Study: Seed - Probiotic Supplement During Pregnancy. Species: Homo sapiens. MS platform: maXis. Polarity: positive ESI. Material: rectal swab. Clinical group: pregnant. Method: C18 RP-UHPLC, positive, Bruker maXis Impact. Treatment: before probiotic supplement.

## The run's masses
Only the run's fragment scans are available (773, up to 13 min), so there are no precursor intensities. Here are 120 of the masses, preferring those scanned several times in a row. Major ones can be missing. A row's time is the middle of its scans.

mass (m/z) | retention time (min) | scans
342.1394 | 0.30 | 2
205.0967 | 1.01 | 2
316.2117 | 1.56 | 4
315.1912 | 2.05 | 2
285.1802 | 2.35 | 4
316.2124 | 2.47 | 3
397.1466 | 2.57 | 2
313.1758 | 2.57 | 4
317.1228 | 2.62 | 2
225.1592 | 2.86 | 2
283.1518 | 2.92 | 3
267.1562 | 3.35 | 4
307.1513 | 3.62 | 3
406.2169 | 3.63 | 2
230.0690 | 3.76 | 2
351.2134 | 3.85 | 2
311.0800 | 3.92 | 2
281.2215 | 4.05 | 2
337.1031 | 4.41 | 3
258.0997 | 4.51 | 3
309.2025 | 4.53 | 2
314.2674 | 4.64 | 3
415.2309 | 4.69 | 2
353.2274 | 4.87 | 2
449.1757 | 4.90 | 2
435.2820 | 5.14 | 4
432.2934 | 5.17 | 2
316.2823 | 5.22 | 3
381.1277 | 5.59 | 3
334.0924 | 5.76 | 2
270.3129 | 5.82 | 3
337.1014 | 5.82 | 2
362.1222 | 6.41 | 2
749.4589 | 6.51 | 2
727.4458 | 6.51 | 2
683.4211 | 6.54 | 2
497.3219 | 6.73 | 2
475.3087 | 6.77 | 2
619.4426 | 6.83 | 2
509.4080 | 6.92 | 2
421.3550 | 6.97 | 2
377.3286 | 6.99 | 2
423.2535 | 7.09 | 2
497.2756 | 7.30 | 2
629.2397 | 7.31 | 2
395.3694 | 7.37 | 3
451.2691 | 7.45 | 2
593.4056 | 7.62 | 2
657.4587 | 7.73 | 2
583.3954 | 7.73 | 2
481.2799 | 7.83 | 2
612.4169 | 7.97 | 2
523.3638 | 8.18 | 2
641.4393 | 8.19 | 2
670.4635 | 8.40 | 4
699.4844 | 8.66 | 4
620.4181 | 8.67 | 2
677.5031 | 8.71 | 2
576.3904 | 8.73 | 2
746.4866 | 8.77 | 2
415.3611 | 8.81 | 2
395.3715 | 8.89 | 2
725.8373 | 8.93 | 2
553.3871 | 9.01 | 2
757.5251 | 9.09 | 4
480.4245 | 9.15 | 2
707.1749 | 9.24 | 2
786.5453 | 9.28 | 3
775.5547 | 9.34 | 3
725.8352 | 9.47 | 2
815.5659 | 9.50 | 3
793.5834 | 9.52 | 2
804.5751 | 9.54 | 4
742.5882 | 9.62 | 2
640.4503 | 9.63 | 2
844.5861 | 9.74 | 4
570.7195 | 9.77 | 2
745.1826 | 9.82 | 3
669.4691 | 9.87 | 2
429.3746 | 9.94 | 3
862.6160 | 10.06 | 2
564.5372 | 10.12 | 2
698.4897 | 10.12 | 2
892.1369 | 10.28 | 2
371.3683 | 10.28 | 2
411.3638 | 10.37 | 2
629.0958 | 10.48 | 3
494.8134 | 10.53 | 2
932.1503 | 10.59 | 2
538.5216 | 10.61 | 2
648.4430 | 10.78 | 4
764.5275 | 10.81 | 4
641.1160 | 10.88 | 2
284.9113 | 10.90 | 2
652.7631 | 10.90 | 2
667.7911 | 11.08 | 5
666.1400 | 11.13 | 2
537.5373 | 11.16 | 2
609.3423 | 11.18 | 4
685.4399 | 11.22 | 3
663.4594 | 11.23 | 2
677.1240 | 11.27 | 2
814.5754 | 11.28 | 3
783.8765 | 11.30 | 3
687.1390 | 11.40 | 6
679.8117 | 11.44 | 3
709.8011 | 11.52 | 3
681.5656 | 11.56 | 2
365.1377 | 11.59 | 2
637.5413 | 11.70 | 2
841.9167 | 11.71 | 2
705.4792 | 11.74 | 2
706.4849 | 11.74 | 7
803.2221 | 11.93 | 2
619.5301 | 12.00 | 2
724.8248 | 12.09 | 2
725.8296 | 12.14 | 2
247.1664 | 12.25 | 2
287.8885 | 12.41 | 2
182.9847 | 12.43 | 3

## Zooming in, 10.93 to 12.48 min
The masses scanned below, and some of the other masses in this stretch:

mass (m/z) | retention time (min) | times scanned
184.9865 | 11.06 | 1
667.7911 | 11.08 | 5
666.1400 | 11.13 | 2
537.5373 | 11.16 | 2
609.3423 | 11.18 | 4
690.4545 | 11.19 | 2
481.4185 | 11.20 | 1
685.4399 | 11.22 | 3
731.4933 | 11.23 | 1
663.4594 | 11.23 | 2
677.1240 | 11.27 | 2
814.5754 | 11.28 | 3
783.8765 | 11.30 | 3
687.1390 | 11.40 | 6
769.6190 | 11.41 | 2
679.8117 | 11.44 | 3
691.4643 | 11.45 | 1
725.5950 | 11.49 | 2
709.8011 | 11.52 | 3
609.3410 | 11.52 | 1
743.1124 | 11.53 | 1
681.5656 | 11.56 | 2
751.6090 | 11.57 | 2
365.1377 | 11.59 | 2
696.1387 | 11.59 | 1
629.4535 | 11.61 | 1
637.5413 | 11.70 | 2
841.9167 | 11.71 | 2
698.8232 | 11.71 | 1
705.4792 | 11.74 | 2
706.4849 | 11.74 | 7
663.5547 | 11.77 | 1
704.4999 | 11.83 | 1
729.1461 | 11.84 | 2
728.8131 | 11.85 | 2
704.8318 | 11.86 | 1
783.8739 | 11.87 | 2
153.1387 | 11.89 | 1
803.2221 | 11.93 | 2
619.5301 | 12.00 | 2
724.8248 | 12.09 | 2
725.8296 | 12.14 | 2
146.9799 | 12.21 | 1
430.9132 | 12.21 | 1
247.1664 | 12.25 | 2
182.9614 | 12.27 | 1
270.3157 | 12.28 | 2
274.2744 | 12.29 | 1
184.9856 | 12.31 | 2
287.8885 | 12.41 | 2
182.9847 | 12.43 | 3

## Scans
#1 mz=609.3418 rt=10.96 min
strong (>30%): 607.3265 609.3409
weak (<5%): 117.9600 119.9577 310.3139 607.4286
Reads as siloxane background ion. This scan alone may not settle the call. Confidence 0.92.

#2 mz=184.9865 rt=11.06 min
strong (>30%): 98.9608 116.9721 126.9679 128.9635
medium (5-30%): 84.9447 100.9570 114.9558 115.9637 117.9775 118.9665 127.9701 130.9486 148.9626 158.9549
Reads as inorganic or metal-containing ion. Confidence 0.80.

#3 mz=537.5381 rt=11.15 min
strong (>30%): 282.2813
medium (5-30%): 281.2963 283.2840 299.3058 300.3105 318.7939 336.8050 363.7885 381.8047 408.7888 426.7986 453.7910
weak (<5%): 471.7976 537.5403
Tentatively N-[2-(hexadecanoylamino)ethyl]hexadecanamide, CCCCCCCCCCCCCCCC(=O)NCCNC(=O)CCCCCCCCCCCCCCC or a related isomer (C34H68N2O2, [M+H]+). Confidence 0.66. Likely class: Fatty Acyls.
Peak assignments:
- 281.2963 = C18H37N2+
- 282.2813 = C18H36NO+
- 299.3058 = C18H39N2O+
- 537.5403 = C34H69N2O2+ (precursor)

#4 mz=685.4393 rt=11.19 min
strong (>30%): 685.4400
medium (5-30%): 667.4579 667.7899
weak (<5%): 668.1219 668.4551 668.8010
Tentative composition C42H63NaO4P+. Another ion of the same compound would help confirm this.

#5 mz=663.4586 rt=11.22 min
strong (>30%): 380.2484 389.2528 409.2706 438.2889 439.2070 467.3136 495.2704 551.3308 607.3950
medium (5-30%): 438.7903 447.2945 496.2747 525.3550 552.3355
Likely Tris(2,4-di-tert-butylphenyl)phosphate, CC(C)(C)c1ccc(OP(=O)(Oc2ccc(C(C)(C)C)cc2C(C)(C)C)Oc2ccc(C(C)(C)C)cc2C(C)(C)C)c(C(C)(C)C)c1 or a close isomer (C42H63O4P, [M+H]+). Confidence 0.86.
Peak assignments:
- 439.2070 = C26H32O4P+
- 495.2704 = C30H40O4P+
- 525.3550 = C33H50O3P+
- 551.3308 = C34H48O4P+
- 607.3950 = C38H56O4P+ (C4H8 lost)
Possible structures for C42H63O4P [M+H]+ (probability):
- Tris(2,4-di-tert-butylphenyl)phosphate, CC(C)(C)c1ccc(OP(=O)(Oc2ccc(C(C)(C)C)cc2C(C)(C)C)Oc2ccc(C(C)(C)C)cc2C(C)(C)C)c(C(C)(C)C)c1 (0.48)
- tris(2,6-ditert-butylphenyl) phosphate, CC(C)(C)c1cccc(C(C)(C)C)c1OP(=O)(Oc1c(C(C)(C)C)cccc1C(C)(C)C)Oc1c(C(C)(C)C)cccc1C(C)(C)C (0.04)
- tris(3,5-ditert-butylphenyl) phosphate, CC(C)(C)c1cc(OP(=O)(Oc2cc(C(C)(C)C)cc(C(C)(C)C)c2)Oc2cc(C(C)(C)C)cc(C(C)(C)C)c2)cc(C(C)(C)C)c1 (0.03)
- not listed (0.45)

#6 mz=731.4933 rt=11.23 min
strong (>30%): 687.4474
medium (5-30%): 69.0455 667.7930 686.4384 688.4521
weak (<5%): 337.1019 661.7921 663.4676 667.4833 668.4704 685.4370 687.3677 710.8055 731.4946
Mass differences fit C2H7N to 686.4384. Small ions: 69.0455 C3H5N2+. No confident formula. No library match.

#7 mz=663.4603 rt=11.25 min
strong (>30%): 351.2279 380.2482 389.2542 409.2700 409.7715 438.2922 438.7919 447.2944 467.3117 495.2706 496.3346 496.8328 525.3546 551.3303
Ion formula C42H64O4P+; adduct and structure open. This scan alone may not settle the call.

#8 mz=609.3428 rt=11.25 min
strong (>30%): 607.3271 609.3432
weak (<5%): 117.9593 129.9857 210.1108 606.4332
Tentative composition C34H50NaO8+. This scan alone may not settle the call.

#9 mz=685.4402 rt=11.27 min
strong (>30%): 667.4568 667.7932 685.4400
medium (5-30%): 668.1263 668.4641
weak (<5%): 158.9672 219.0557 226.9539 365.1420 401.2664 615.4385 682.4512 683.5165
Appears at about the same time as scan 5, and the two masses fit one molecule, C42H63O4P, as [M+H]+ there and [M+Na]+ here. That would make the ion C42H63NaO4P+.

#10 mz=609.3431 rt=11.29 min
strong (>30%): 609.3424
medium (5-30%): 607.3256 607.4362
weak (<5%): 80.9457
Tentative composition C34H50NaO8+. This scan alone may not settle the call.

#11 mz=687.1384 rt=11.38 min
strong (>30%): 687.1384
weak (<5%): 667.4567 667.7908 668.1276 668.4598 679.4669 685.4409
Reads as inorganic or metal-containing ion. This scan alone may not settle the call. Confidence 0.69.

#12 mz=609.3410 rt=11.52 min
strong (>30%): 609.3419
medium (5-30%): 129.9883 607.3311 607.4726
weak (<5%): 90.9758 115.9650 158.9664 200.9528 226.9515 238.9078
Tentative composition C34H50NaO8+. This scan alone may not settle the call.

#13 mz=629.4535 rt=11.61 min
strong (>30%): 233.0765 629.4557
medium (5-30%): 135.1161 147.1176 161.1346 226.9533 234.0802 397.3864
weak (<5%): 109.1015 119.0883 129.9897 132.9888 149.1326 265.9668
Tentative composition C40H62NaO4+. Confidence 0.50.
Peak assignments:
- 147.1176 = C11H15+
- 233.0765 = C11H14NaO4+
- 397.3864 = C29H49+
- 629.4557 = C40H62NaO4+ (precursor)
Possible structures for C40H62O4 [M+Na]+ (probability):
- CCC(CCC(C)C1CCC2C3CC=C4CC(OC(=O)CCc5ccc(OC)c(OC)c5)CCC4(C)C3CCC12C)C(C)C (in silico) (0.17)
- not listed (0.83)

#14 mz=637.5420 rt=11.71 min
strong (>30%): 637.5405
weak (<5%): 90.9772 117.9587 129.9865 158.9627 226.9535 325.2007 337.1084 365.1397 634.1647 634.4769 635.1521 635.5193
Reads as inorganic or metal-containing ion. This scan alone may not settle the call. Confidence 0.72.

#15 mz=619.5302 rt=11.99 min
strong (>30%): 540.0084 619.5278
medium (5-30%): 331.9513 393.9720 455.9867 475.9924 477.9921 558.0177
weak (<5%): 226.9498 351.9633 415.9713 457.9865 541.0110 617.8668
Tentative composition C39H71O5+.

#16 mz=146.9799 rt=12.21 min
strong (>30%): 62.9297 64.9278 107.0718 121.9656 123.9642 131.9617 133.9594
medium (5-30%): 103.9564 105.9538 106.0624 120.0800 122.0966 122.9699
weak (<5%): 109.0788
Reads as inorganic or metal-containing ion. Confidence 0.80.

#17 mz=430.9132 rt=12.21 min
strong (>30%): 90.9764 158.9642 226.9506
Reads as salt cluster ion. Confidence 0.80.

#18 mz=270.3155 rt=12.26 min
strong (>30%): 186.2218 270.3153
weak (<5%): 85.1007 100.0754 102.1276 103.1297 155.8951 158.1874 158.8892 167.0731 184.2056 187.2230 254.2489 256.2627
Ion formula C18H40N+; adduct and structure open. Confidence 0.96. Likely class: Organonitrogen compounds. This scan alone may not settle the call.
Peak assignments:
- 85.1007 = C6H13+
- 102.1276 = C6H16N+
- 186.2218 = C12H28N+ (C6H12 lost)
- 270.3153 = C18H40N+ (precursor)

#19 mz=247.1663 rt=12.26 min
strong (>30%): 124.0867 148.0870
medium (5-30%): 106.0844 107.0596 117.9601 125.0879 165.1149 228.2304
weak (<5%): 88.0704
Tentative composition C12H19N6+. Confidence 0.74.
Peak assignments:
- 107.0596 = C6H7N2+
- 124.0867 = C6H10N3+
- 148.0870 = C8H10N3+ (C4H9N3 lost)
- 165.1149 = C8H13N4+ (C4H6N2 lost)

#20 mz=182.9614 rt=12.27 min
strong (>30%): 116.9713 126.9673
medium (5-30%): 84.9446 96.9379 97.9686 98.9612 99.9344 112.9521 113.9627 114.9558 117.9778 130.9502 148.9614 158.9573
Reads as inorganic or metal-containing ion. Confidence 0.80.

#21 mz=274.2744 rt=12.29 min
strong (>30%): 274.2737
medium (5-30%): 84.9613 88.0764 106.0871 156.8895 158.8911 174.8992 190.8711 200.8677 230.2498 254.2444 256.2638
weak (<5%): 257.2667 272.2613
Ion formula C16H36NO2+; adduct and structure open.

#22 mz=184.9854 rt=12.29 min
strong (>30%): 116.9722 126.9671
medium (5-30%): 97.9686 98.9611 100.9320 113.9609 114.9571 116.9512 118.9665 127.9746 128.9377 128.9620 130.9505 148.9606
Reads as inorganic or metal-containing ion. Confidence 0.80.

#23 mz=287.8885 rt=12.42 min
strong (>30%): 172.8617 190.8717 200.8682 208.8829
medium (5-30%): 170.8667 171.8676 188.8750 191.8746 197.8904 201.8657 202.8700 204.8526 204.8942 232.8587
Reads as inorganic or metal-containing ion. Confidence 0.80.

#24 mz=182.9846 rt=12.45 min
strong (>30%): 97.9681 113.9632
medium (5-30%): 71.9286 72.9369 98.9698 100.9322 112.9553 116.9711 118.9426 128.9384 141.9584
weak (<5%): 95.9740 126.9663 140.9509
Reads as inorganic or metal-containing ion. Confidence 0.80.

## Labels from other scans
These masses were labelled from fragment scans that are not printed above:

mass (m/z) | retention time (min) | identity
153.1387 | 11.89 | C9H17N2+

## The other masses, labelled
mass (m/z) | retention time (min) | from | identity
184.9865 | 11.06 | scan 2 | probably an inorganic or metal-containing ion
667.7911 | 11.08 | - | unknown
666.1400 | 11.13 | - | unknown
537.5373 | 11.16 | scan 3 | tentatively N-[2-(hexadecanoylamino)ethyl]hexadecanamide or an isomer, C34H68N2O2 [M+H]+, usually a lab contaminant
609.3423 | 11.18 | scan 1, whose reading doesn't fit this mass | unknown
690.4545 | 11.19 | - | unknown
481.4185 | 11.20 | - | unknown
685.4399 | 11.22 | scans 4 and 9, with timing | probably [M+Na]+ of the molecule that gives 663.4594 (likely Tris(2,4-di-tert-butylphenyl)phosphate or an isomer), usually a lab contaminant
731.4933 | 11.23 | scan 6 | unknown
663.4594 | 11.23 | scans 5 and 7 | likely Tris(2,4-di-tert-butylphenyl)phosphate or an isomer, C42H63O4P [M+H]+, usually a lab contaminant
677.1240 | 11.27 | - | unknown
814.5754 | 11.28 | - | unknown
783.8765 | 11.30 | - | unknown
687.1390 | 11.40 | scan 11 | probably an inorganic or metal-containing ion
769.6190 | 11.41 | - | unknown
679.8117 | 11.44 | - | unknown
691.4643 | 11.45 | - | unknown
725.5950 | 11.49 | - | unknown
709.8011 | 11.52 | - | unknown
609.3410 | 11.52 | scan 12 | tentatively C34H50NaO8+
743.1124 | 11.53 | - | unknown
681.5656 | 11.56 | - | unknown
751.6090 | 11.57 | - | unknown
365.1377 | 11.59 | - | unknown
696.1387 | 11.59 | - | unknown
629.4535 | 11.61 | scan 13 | tentatively C40H62NaO4+
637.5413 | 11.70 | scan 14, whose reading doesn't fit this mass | unknown
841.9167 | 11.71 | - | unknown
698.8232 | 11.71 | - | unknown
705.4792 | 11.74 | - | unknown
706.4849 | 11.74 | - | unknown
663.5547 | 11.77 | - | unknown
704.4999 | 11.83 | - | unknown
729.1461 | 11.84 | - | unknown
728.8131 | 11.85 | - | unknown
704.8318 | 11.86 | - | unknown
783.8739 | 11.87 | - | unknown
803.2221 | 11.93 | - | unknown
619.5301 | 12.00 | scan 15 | tentatively C39H71O5+
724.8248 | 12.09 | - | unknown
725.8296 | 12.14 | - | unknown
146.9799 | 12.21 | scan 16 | probably an inorganic or metal-containing ion
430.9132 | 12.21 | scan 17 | probably a salt cluster ion
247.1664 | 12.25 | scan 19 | tentatively C12H19N6+
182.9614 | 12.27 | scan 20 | probably an inorganic or metal-containing ion
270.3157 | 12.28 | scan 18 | probably C18H40N+
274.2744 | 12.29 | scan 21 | probably C16H36NO2+
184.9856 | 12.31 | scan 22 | probably an inorganic or metal-containing ion
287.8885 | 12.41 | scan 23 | probably an inorganic or metal-containing ion
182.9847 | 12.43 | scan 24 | probably an inorganic or metal-containing ion

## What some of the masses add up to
- At 11.23 min, 2 masses probably come from one molecule, likely Tris(2,4-di-tert-butylphenyl)phosphate or an isomer (C42H63O4P), usually a lab contaminant: 663.4594 [M+H]+ and 685.4399 [M+Na]+.